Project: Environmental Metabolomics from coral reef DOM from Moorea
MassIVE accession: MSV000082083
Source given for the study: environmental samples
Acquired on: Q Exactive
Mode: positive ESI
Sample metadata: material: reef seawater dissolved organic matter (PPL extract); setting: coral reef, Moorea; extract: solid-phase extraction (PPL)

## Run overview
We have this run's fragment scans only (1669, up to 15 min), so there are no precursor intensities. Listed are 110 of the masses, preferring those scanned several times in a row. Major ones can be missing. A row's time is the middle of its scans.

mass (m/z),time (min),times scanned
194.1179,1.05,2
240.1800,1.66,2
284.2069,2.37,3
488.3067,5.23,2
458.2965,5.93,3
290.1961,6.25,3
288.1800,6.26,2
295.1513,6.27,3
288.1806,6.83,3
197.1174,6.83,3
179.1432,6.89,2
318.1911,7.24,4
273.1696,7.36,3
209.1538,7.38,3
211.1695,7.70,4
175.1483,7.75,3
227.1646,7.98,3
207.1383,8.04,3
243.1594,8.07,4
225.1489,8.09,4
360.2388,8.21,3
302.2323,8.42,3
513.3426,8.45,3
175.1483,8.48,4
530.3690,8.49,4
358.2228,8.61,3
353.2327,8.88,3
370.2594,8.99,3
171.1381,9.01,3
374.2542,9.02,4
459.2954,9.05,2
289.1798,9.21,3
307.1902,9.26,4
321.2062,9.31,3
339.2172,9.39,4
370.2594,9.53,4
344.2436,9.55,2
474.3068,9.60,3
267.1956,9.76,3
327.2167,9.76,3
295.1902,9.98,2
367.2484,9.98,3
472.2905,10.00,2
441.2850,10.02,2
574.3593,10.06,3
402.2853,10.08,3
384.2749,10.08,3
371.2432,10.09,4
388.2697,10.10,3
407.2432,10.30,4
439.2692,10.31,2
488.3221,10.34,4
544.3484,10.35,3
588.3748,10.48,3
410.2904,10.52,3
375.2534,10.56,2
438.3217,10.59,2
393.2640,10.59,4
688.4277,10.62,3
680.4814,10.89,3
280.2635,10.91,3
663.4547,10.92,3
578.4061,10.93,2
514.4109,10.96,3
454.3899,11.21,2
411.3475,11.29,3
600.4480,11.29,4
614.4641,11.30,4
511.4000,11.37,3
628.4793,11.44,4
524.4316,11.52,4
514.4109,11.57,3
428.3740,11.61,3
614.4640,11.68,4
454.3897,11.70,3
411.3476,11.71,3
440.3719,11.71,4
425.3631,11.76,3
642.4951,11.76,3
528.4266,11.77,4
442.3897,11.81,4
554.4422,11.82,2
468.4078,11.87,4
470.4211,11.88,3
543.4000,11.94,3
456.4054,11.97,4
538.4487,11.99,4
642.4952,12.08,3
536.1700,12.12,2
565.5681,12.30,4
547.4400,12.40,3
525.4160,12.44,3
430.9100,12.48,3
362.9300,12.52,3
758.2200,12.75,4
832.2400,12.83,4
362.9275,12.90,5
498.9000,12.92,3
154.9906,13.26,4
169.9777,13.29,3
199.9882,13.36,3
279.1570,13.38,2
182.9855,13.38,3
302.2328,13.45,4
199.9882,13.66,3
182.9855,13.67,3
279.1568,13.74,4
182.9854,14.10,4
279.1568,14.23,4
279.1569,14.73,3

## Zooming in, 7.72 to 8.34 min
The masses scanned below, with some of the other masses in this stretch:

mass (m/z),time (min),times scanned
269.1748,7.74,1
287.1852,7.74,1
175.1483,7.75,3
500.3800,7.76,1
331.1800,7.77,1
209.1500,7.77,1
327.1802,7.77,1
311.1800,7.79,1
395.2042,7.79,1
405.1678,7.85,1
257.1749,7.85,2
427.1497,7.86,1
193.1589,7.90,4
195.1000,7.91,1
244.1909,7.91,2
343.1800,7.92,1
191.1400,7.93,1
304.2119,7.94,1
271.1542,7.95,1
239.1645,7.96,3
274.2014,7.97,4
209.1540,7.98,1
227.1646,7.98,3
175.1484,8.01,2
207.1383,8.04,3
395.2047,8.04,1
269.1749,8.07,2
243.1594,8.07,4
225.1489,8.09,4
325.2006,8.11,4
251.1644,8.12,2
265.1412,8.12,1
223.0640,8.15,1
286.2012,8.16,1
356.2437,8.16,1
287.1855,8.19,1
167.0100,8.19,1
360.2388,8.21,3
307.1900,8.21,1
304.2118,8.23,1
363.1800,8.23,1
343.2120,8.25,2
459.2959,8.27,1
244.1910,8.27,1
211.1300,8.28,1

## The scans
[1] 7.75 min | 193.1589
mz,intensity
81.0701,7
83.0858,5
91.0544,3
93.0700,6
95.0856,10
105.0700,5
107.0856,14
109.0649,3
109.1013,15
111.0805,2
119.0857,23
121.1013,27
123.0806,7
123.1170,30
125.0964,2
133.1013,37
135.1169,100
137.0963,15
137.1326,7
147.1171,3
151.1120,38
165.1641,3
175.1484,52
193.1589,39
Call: Ion formula C13H21O+; adduct and structure open.
Peaks: 81.0701 C6H9+ | 83.0858 C6H11+ | 93.0700 C7H9+ | 95.0856 C7H11+ (loss of C6H10O) | 105.0700 C8H9+ (loss of C5H12O) | 107.0856 C8H11+ (loss of C5H10O) | 109.1013 C8H13+ (loss of C5H8O) | 119.0857 C9H11+ (loss of C4H10O) | 123.0806 C8H11O+ (loss of C5H10) | 133.1013 C10H13+ (loss of C3H8O) | 137.0963 C9H13O+ (loss of C4H8) | 137.1326 C10H17+ (loss of C3H4O) | 175.1484 C13H19+ (loss of H2O) | 193.1589 C13H21O+ (precursor)

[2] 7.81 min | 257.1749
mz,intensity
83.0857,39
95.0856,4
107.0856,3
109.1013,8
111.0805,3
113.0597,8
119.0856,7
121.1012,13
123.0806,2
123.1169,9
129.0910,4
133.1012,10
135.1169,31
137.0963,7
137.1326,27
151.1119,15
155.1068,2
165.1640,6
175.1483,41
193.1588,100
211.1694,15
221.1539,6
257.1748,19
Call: Ion formula C14H25O4+; adduct and structure open.
Peaks: 83.0857 C6H11+ | 95.0856 C7H11+ | 109.1013 C8H13+ | 113.0597 C6H9O2+ | 119.0856 C9H11+ | 129.0910 C7H13O2+ | 133.1012 C10H13+ | 137.0963 C9H13O+ | 137.1326 C10H17+ | 165.1640 C12H21+ (loss of C2H4O4) | 175.1483 C13H19+ | 193.1588 C13H21O+ (loss of CH2O2 + H2O) | 211.1694 C13H23O2+ (loss of CH2O2) | 221.1539 C14H21O2+ (loss of 2 H2O) | 257.1748 C14H25O4+ (precursor)

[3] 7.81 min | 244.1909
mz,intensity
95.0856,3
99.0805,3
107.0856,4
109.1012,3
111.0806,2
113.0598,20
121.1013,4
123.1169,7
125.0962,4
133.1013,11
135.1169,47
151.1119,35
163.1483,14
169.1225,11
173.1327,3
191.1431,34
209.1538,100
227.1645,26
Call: Ion C13H26NO3+, likely [M+NH4]+ of C13H22O3; structure open.
Peaks: 107.0856 C8H11+ | 113.0598 C6H9O2+ | 133.1013 C10H13+ | 163.1483 C12H19+ | 169.1225 C10H17O2+ (loss of C3H9NO) | 191.1431 C13H19O+ (loss of 2 H2O + NH3) | 209.1538 C13H21O2+ (loss of H2O + NH3) | 227.1645 C13H23O3+ (loss of NH3)

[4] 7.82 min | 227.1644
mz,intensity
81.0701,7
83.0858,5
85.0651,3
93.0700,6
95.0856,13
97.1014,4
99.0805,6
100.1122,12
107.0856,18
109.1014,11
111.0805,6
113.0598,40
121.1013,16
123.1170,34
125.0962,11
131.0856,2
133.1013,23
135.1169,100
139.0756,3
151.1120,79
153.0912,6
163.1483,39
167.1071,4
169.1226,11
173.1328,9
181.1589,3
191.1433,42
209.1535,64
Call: Comes out with scan 3, and together they fit one molecule, C13H22O3, as [M+NH4]+ there and [M+H]+ here. That would make the ion C13H23O3+.
Peaks: 81.0701 C6H9+ | 83.0858 C6H11+ | 93.0700 C7H9+ | 95.0856 C7H11+ | 97.1014 C7H13+ | 99.0805 C6H11O+ | 107.0856 C8H11+ | 109.1014 C8H13+ | 111.0805 C7H11O+ | 113.0598 C6H9O2+ | 125.0962 C8H13O+ | 133.1013 C10H13+ | 153.0912 C9H13O2+ (loss of C4H10O) | 163.1483 C12H19+ (loss of CH2O2 + H2O) | 169.1226 C10H17O2+ (loss of C3H6O) | 173.1328 C13H17+ (loss of 3 H2O) | 191.1433 C13H19O+ (loss of 2 H2O) | 209.1535 C13H21O2+ (loss of H2O)

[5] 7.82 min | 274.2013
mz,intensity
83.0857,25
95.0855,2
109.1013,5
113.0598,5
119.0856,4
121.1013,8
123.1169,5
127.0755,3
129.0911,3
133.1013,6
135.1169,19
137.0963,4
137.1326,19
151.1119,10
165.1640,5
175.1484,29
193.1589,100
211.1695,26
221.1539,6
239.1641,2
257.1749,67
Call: Ion formula C14H28NO4+; adduct and structure open.
Peaks: 83.0857 C6H11+ | 109.1013 C8H13+ | 113.0598 C6H9O2+ | 119.0856 C9H11+ | 133.1013 C10H13+ | 137.1326 C10H17+ | 165.1640 C12H21+ | 175.1484 C13H19+ | 193.1589 C13H21O+ | 211.1695 C13H23O2+ (loss of CH5NO2) | 221.1539 C14H21O2+ (loss of 2 H2O + NH3) | 257.1749 C14H25O4+ (loss of NH3)

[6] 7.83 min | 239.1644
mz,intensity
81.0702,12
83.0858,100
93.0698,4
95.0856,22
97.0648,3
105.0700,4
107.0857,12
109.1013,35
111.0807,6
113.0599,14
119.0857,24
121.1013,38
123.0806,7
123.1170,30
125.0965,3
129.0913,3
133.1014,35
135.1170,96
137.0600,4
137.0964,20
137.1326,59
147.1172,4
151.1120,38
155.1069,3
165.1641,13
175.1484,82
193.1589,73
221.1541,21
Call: Ion C14H23O3+, likely [M+H]+ of C14H22O3; structure open.
Peaks: 81.0702 C6H9+ | 83.0858 C6H11+ | 95.0856 C7H11+ | 105.0700 C8H9+ | 107.0857 C8H11+ | 109.1013 C8H13+ | 111.0807 C7H11O+ | 113.0599 C6H9O2+ | 119.0857 C9H11+ | 123.0806 C8H11O+ | 133.1014 C10H13+ | 137.0964 C9H13O+ | 137.1326 C10H17+ | 165.1641 C12H21+ (loss of C2H2O3) | 175.1484 C13H19+ (loss of CH2O2 + H2O) | 193.1589 C13H21O+ (loss of CH2O2) | 221.1541 C14H21O2+ (loss of H2O)

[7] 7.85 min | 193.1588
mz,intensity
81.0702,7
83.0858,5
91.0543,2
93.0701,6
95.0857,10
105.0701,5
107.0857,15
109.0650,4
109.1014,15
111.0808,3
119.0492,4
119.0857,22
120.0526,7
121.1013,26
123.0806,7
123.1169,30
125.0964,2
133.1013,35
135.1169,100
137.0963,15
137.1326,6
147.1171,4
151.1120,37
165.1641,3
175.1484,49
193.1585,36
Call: Ion formula C13H21O+; adduct and structure open.
Peaks: 81.0702 C6H9+ | 83.0858 C6H11+ | 93.0701 C7H9+ | 95.0857 C7H11+ (loss of C6H10O) | 105.0701 C8H9+ (loss of C5H12O) | 107.0857 C8H11+ (loss of C5H10O) | 109.1014 C8H13+ (loss of C5H8O) | 119.0857 C9H11+ (loss of C4H10O) | 123.0806 C8H11O+ (loss of C5H10) | 133.1013 C10H13+ (loss of C3H8O) | 137.0963 C9H13O+ (loss of C4H8) | 137.1326 C10H17+ (loss of C3H4O) | 147.1171 C11H15+ (loss of C2H6O) | 175.1484 C13H19+ (loss of H2O) | 193.1585 C13H21O+ (precursor)

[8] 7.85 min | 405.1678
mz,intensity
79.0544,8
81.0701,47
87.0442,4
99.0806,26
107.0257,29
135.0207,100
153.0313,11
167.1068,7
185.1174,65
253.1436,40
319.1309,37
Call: Ranked ion formulas (unconfirmed): C18H30O8P+ 0.62. Top candidate: [M+H]+ of C18H29O8P. If C18H30O8P+: assigned product ions: 319.1309 C14H24O6P+, 253.1436 C14H21O4+, 185.1174 C10H17O3+, 167.1068 C10H15O2+, 153.0313 C4H10O4P+, 135.0207 C4H8O3P+, 99.0806 C6H11O+, 87.0442 C4H7O2+, 81.0701 C6H9+, 79.0544 C6H7+. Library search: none.

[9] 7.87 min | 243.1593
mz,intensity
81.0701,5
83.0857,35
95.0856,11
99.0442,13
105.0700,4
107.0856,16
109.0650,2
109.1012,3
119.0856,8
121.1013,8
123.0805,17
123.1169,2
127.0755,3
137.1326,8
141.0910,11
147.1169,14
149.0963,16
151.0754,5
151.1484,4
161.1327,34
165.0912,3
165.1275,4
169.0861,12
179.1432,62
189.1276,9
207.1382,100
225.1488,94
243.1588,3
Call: Ion C13H23O4+, likely [M+H]+ of C13H22O4; structure open.
Peaks: 81.0701 C6H9+ | 83.0857 C6H11+ | 95.0856 C7H11+ | 99.0442 C5H7O2+ | 107.0856 C8H11+ | 119.0856 C9H11+ | 123.0805 C8H11O+ | 137.1326 C10H17+ | 141.0910 C8H13O2+ | 147.1169 C11H15+ | 149.0963 C10H13O+ | 161.1327 C12H17+ | 165.1275 C11H17O+ (loss of C2H6O3) | 169.0861 C9H13O3+ (loss of C4H10O) | 179.1432 C12H19O+ (loss of CH2O2 + H2O) | 189.1276 C13H17O+ (loss of 3 H2O) | 207.1382 C13H19O2+ (loss of 2 H2O) | 225.1488 C13H21O3+ (loss of H2O) | 243.1588 C13H23O4+ (precursor)

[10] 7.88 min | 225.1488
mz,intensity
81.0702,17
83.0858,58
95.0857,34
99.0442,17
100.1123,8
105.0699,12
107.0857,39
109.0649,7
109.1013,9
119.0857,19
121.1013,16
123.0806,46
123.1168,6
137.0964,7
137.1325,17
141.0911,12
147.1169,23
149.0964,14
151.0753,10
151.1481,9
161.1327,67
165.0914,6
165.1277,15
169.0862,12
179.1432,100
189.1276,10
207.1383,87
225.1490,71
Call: Appears at about the same time as scan 9, and the two masses fit one molecule, C13H22O4, as [M+H]+ there and [M+H-H2O]+ here. So this ion is probably C13H21O3+.
Peaks: 81.0702 C6H9+ | 83.0858 C6H11+ | 95.0857 C7H11+ | 99.0442 C5H7O2+ | 105.0699 C8H9+ | 107.0857 C8H11+ | 109.0649 C7H9O+ | 109.1013 C8H13+ | 119.0857 C9H11+ | 123.0806 C8H11O+ | 137.0964 C9H13O+ (loss of C4H8O2) | 137.1325 C10H17+ (loss of C3H4O3) | 141.0911 C8H13O2+ (loss of C5H8O) | 147.1169 C11H15+ (loss of C2H6O3) | 149.0964 C10H13O+ (loss of C3H8O2) | 151.0753 C9H11O2+ (loss of C4H10O) | 151.1481 C11H19+ (loss of C2H2O3) | 161.1327 C12H17+ (loss of CH2O2 + H2O) | 165.0914 C10H13O2+ (loss of C3H8O) | 165.1277 C11H17O+ (loss of C2H4O2) | 169.0862 C9H13O3+ (loss of C4H8) | 179.1432 C12H19O+ (loss of CH2O2) | 189.1276 C13H17O+ (loss of 2 H2O) | 207.1383 C13H19O2+ (loss of H2O) | 225.1490 C13H21O3+ (precursor)

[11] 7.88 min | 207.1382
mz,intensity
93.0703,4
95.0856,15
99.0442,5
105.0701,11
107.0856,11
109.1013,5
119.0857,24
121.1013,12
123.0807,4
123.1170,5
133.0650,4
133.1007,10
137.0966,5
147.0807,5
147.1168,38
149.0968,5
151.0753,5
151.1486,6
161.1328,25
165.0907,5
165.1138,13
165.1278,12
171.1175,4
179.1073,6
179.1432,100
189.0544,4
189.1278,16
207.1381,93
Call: Comes out with scan 9, and the two masses fit one molecule, C13H22O4, as [M+H]+ there and [M+H-2H2O]+ here. The ion is then C13H19O2+.
Peaks: 95.0856 C7H11+ | 99.0442 C5H7O2+ | 105.0701 C8H9+ | 107.0856 C8H11+ | 109.1013 C8H13+ (loss of C5H6O2) | 119.0857 C9H11+ (loss of C4H8O2) | 123.0807 C8H11O+ (loss of C5H8O) | 133.0650 C9H9O+ (loss of C4H10O) | 133.1007 C10H13+ (loss of C3H6O2) | 137.0966 C9H13O+ (loss of C4H6O) | 147.0807 C10H11O+ (loss of C3H8O) | 147.1168 C11H15+ (loss of C2H4O2) | 149.0968 C10H13O+ (loss of C3H6O) | 151.0753 C9H11O2+ (loss of C4H8) | 151.1486 C11H19+ (loss of C2O2) | 161.1328 C12H17+ (loss of CH2O2) | 165.0907 C10H13O2+ (loss of C3H6) | 165.1278 C11H17O+ (loss of C2H2O) | 179.1073 C11H15O2+ (loss of C2H4) | 179.1432 C12H19O+ (loss of CO) | 189.1278 C13H17O+ (loss of H2O) | 207.1381 C13H19O2+ (precursor)

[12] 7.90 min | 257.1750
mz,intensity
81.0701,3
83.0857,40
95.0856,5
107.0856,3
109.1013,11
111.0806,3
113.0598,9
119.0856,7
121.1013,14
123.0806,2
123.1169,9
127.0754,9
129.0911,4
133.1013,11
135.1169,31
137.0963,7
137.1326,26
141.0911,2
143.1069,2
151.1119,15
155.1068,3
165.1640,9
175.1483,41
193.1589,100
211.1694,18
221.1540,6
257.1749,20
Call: Ion formula C14H25O4+; adduct and structure open.
Peaks: 83.0857 C6H11+ | 95.0856 C7H11+ | 109.1013 C8H13+ | 113.0598 C6H9O2+ | 119.0856 C9H11+ | 127.0754 C7H11O2+ | 129.0911 C7H13O2+ | 133.1013 C10H13+ | 137.0963 C9H13O+ | 137.1326 C10H17+ | 165.1640 C12H21+ (loss of C2H4O4) | 175.1483 C13H19+ | 193.1589 C13H21O+ (loss of CH2O2 + H2O) | 211.1694 C13H23O2+ (loss of CH2O2) | 221.1540 C14H21O2+ (loss of 2 H2O) | 257.1749 C14H25O4+ (precursor)

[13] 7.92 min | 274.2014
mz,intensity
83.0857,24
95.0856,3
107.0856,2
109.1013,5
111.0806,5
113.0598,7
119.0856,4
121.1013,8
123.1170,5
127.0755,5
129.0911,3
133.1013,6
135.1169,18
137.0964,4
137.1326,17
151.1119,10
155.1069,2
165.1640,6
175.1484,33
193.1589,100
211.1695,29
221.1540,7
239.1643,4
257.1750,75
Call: Ion formula C14H28NO4+; adduct and structure open.
Peaks: 83.0857 C6H11+ | 109.1013 C8H13+ | 111.0806 C7H11O+ | 113.0598 C6H9O2+ | 119.0856 C9H11+ | 127.0755 C7H11O2+ | 133.1013 C10H13+ | 137.1326 C10H17+ | 165.1640 C12H21+ | 175.1484 C13H19+ | 193.1589 C13H21O+ | 211.1695 C13H23O2+ (loss of CH5NO2) | 221.1540 C14H21O2+ (loss of 2 H2O + NH3) | 257.1750 C14H25O4+ (loss of NH3)

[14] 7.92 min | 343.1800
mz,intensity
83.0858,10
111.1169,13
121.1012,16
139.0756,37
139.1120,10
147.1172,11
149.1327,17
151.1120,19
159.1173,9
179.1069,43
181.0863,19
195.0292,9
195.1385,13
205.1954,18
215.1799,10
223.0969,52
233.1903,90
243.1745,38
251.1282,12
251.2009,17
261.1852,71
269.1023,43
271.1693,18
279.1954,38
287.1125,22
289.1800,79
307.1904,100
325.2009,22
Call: Fragments with one fitting formula: 159.1173 C12H15+, 149.1327 C11H17+, 147.1172 C11H15+, 139.1120 C9H15O+, 111.1169 C8H15+, 83.0858 C6H11+. No formula scored well. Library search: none.

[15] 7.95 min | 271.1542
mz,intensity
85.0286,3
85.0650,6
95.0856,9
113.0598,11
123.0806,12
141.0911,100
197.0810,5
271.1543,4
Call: Tentative composition C14H23O5+.
Peaks: 85.0650 C5H9O+ | 95.0856 C7H11+ | 113.0598 C6H9O2+ | 123.0806 C8H11O+ | 141.0911 C8H13O2+ | 197.0810 C10H13O4+ (loss of C4H10O) | 271.1543 C14H23O5+ (precursor)

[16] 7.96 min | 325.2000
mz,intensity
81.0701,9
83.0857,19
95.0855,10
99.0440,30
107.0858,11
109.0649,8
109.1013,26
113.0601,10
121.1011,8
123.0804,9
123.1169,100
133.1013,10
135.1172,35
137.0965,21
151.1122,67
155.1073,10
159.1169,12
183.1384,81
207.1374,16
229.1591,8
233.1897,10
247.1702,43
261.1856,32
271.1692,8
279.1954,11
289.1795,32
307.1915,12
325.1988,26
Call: Ion formula C18H29O5+; adduct and structure open. Another ion of the same compound would help confirm this.
Peaks: 81.0701 C6H9+ | 83.0857 C6H11+ | 95.0855 C7H11+ | 99.0440 C5H7O2+ | 107.0858 C8H11+ | 109.0649 C7H9O+ | 109.1013 C8H13+ | 113.0601 C6H9O2+ | 123.0804 C8H11O+ | 133.1013 C10H13+ | 137.0965 C9H13O+ | 155.1073 C9H15O2+ | 159.1169 C12H15+ | 183.1384 C11H19O2+ | 207.1374 C13H19O2+ | 229.1591 C16H21O+ | 233.1897 C16H25O+ (loss of C2H4O4) | 247.1702 C16H23O2+ (loss of C2H6O3) | 261.1856 C17H25O2+ (loss of CH2O2 + H2O) | 271.1692 C18H23O2+ (loss of 3 H2O) | 279.1954 C17H27O3+ (loss of CH2O2) | 289.1795 C18H25O3+ (loss of 2 H2O) | 307.1915 C18H27O4+ (loss of H2O) | 325.1988 C18H29O5+ (precursor)

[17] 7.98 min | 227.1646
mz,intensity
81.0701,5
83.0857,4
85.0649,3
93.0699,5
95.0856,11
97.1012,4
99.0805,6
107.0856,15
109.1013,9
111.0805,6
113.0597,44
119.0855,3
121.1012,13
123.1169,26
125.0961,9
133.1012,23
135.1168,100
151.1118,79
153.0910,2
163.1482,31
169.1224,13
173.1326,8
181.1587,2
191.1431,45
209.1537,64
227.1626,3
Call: Elutes with scan 3, and the two masses fit one molecule, C13H22O3, as [M+NH4]+ there and [M+H]+ here. That would make the ion C13H23O3+.
Peaks: 81.0701 C6H9+ | 93.0699 C7H9+ | 95.0856 C7H11+ | 107.0856 C8H11+ | 109.1013 C8H13+ | 113.0597 C6H9O2+ | 119.0855 C9H11+ | 125.0961 C8H13O+ | 133.1012 C10H13+ | 153.0910 C9H13O2+ (loss of C4H10O) | 163.1482 C12H19+ (loss of CH2O2 + H2O) | 169.1224 C10H17O2+ (loss of C3H6O) | 173.1326 C13H17+ (loss of 3 H2O) | 181.1587 C12H21O+ (loss of CH2O2) | 191.1431 C13H19O+ (loss of 2 H2O) | 209.1537 C13H21O2+ (loss of H2O) | 227.1626 C13H23O3+ (precursor)

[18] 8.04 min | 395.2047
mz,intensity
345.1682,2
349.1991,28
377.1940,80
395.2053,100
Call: Tentative composition C19H32NaO7+.
Peaks: 349.1991 C18H30NaO5+ (loss of CH2O2) | 377.1940 C19H30NaO6+ (loss of H2O) | 395.2053 C19H32NaO7+ (precursor)

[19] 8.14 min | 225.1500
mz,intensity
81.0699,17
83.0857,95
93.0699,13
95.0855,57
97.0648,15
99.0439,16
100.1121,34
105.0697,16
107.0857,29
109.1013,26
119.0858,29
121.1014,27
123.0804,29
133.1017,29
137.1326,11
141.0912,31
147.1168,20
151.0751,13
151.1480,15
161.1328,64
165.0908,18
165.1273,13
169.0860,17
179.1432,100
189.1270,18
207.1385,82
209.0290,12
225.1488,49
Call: This mass peaks at the same time as that of scan 9, and the two masses fit one molecule, C13H22O4, as [M+H]+ there and [M+H-H2O]+ here. That would make the ion C13H21O3+.
Peaks: 81.0699 C6H9+ | 83.0857 C6H11+ | 93.0699 C7H9+ | 95.0855 C7H11+ | 97.0648 C6H9O+ | 99.0439 C5H7O2+ | 105.0697 C8H9+ | 107.0857 C8H11+ | 109.1013 C8H13+ | 119.0858 C9H11+ | 123.0804 C8H11O+ | 133.1017 C10H13+ (loss of C3H8O3) | 137.1326 C10H17+ (loss of C3H4O3) | 141.0912 C8H13O2+ (loss of C5H8O) | 147.1168 C11H15+ (loss of C2H6O3) | 151.0751 C9H11O2+ (loss of C4H10O) | 151.1480 C11H19+ (loss of C2H2O3) | 161.1328 C12H17+ (loss of CH2O2 + H2O) | 165.0908 C10H13O2+ (loss of C3H8O) | 165.1273 C11H17O+ (loss of C2H4O2) | 169.0860 C9H13O3+ (loss of C4H8) | 179.1432 C12H19O+ (loss of CH2O2) | 189.1270 C13H17O+ (loss of 2 H2O) | 207.1385 C13H19O2+ (loss of H2O) | 225.1488 C13H21O3+ (precursor)

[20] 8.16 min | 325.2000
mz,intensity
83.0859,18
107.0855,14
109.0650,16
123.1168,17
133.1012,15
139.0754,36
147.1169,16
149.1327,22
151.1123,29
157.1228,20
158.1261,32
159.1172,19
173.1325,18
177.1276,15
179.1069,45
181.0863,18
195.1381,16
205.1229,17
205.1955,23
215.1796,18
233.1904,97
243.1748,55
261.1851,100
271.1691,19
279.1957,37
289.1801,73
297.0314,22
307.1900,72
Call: Ion C18H29O5+, likely [M+H]+ of C18H28O5; structure open.
Peaks: 83.0859 C6H11+ | 107.0855 C8H11+ | 109.0650 C7H9O+ | 133.1012 C10H13+ | 139.0754 C8H11O2+ | 147.1169 C11H15+ | 149.1327 C11H17+ | 157.1228 C9H17O2+ | 159.1172 C12H15+ | 173.1325 C13H17+ | 177.1276 C12H17O+ | 179.1069 C11H15O2+ | 181.0863 C10H13O3+ | 195.1381 C12H19O2+ | 205.1229 C13H17O2+ | 205.1955 C15H25+ | 215.1796 C16H23+ | 233.1904 C16H25O+ (loss of C2H4O4) | 243.1748 C17H23O+ | 261.1851 C17H25O2+ (loss of CH2O2 + H2O) | 271.1691 C18H23O2+ (loss of 3 H2O) | 279.1957 C17H27O3+ (loss of CH2O2) | 289.1801 C18H25O3+ (loss of 2 H2O) | 307.1900 C18H27O4+ (loss of H2O)

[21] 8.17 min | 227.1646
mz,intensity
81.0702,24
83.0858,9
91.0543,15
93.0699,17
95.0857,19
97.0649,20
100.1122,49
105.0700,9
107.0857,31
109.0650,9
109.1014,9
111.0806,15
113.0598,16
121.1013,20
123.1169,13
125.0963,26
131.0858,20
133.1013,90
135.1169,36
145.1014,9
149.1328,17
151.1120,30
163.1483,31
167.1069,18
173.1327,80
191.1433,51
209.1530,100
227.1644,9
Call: This mass peaks at the same time as that of scan 3, and together they fit one molecule, C13H22O3, as [M+NH4]+ there and [M+H]+ here. That would make the ion C13H23O3+.
Peaks: 81.0702 C6H9+ | 83.0858 C6H11+ | 91.0543 C7H7+ | 93.0699 C7H9+ | 95.0857 C7H11+ | 97.0649 C6H9O+ | 105.0700 C8H9+ | 107.0857 C8H11+ | 109.0650 C7H9O+ | 109.1014 C8H13+ | 111.0806 C7H11O+ | 113.0598 C6H9O2+ | 125.0963 C8H13O+ | 131.0858 C10H11+ | 133.1013 C10H13+ | 145.1014 C11H13+ | 149.1328 C11H17+ (loss of C2H6O3) | 163.1483 C12H19+ (loss of CH2O2 + H2O) | 167.1069 C10H15O2+ (loss of C3H8O) | 173.1327 C13H17+ (loss of 3 H2O) | 191.1433 C13H19O+ (loss of 2 H2O) | 209.1530 C13H21O2+ (loss of H2O) | 227.1644 C13H23O3+ (precursor)
Ranked candidates for C13H22O3 [M+H]+: tridecane-2,7,12-trione, CC(=O)CCCCC(=O)CCCCC(C)=O 21% | none of these 79%

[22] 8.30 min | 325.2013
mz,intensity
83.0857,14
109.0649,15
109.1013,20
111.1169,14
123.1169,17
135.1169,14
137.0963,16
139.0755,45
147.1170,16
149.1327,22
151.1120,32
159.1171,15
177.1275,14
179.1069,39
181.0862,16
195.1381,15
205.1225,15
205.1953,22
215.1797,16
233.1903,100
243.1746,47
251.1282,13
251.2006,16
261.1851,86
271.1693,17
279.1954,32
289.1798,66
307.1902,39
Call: Ion formula C18H29O5+; adduct and structure open.
Peaks: 83.0857 C6H11+ | 109.0649 C7H9O+ | 109.1013 C8H13+ | 111.1169 C8H15+ | 137.0963 C9H13O+ | 139.0755 C8H11O2+ | 147.1170 C11H15+ | 149.1327 C11H17+ | 159.1171 C12H15+ | 177.1275 C12H17O+ | 179.1069 C11H15O2+ | 181.0862 C10H13O3+ | 195.1381 C12H19O2+ | 205.1225 C13H17O2+ | 205.1953 C15H25+ | 215.1797 C16H23+ | 233.1903 C16H25O+ (loss of C2H4O4) | 243.1746 C17H23O+ | 251.1282 C14H19O4+ (loss of C4H10O) | 251.2006 C16H27O2+ (loss of C2H2O3) | 261.1851 C17H25O2+ (loss of CH2O2 + H2O) | 271.1693 C18H23O2+ (loss of 3 H2O) | 279.1954 C17H27O3+ (loss of CH2O2) | 289.1798 C18H25O3+ (loss of 2 H2O) | 307.1902 C18H27O4+ (loss of H2O)

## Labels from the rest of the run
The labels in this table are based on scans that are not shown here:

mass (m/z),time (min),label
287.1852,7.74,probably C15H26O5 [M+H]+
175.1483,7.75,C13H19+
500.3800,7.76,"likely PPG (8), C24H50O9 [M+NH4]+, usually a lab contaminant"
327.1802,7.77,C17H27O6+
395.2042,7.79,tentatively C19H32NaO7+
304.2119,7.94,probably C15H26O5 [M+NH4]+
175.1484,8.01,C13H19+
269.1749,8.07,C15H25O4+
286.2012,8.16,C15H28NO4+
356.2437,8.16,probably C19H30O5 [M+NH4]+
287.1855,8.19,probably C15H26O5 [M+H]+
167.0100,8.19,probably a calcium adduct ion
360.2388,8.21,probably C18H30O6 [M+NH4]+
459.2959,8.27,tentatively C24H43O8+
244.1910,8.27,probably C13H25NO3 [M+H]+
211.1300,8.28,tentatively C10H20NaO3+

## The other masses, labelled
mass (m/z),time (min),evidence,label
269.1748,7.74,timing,probably [M+H-H2O]+ of the molecule that gives 287.1852 (C15H26O5)
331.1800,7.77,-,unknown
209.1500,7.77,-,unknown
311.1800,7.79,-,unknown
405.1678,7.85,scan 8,unknown
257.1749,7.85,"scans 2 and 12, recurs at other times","C14H25O4+ (perhaps background, or a peak's tail)"
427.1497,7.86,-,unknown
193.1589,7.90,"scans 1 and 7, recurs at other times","C13H21O+ (perhaps background, or a peak's tail)"
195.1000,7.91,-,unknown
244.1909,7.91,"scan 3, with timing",probably [M+NH4]+ of the molecule that gives 227.1646 (C13H22O3)
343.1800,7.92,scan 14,unknown
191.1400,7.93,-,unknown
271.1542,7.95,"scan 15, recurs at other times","tentatively C14H23O5+ (perhaps background, or a peak's tail)"
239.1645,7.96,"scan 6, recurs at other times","probably C14H22O3 [M+H]+ (perhaps background, or a peak's tail)"
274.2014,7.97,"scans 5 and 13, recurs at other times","C14H28NO4+ (perhaps background, or a peak's tail)"
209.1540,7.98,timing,probably [M+H-H2O]+ of the molecule that gives 227.1646 (C13H22O3)
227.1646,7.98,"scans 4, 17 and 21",probably C13H22O3 [M+H]+
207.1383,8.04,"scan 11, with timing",probably [M+H-2H2O]+ of the molecule that gives 243.1594 (C13H22O4)
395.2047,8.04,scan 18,tentatively C19H32NaO7+
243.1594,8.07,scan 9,probably C13H22O4 [M+H]+
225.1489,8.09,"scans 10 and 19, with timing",probably [M+H-H2O]+ of the molecule that gives 243.1594 (C13H22O4)
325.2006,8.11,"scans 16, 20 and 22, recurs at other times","probably C18H28O5 [M+H]+ (perhaps background, or a peak's tail)"
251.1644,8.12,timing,probably [M+H-2H2O]+ of the molecule that gives 287.1855 (C15H26O5)
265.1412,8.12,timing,probably [M+Na]+ of the molecule that gives 243.1594 (C13H22O4)
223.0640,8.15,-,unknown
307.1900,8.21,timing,probably [M+H-2H2O]+ of the molecule that gives 360.2388 (C18H30O6)
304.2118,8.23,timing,probably [M+NH4]+ of the molecule that gives 287.1855 (C15H26O5)
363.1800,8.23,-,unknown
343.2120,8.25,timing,probably [M+H]+ of the molecule that gives 360.2388 (C18H30O6)

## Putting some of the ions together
- At 7.74 min, 2 masses probably come from one molecule, C15H26O5: 287.1852 [M+H]+ and 269.1748 [M+H-H2O]+.
- At 7.98 min, 3 masses probably come from one molecule, C13H22O3: 227.1646 [M+H]+, 244.1909 [M+NH4]+ and 209.1540 [M+H-H2O]+.
- At 8.07 min, 4 masses probably come from one molecule, C13H22O4: 243.1594 [M+H]+, 265.1412 [M+Na]+, 225.1489 [M+H-H2O]+ and 207.1383 [M+H-2H2O]+.
- At 8.19 min, 3 masses probably come from one molecule, C15H26O5: 287.1855 [M+H]+, 304.2118 [M+NH4]+ and 251.1644 [M+H-2H2O]+.
- At 8.21 min, 3 masses probably come from one molecule, C18H30O6: 360.2388 [M+NH4]+, 343.2120 [M+H]+ and 307.1900 [M+H-2H2O]+.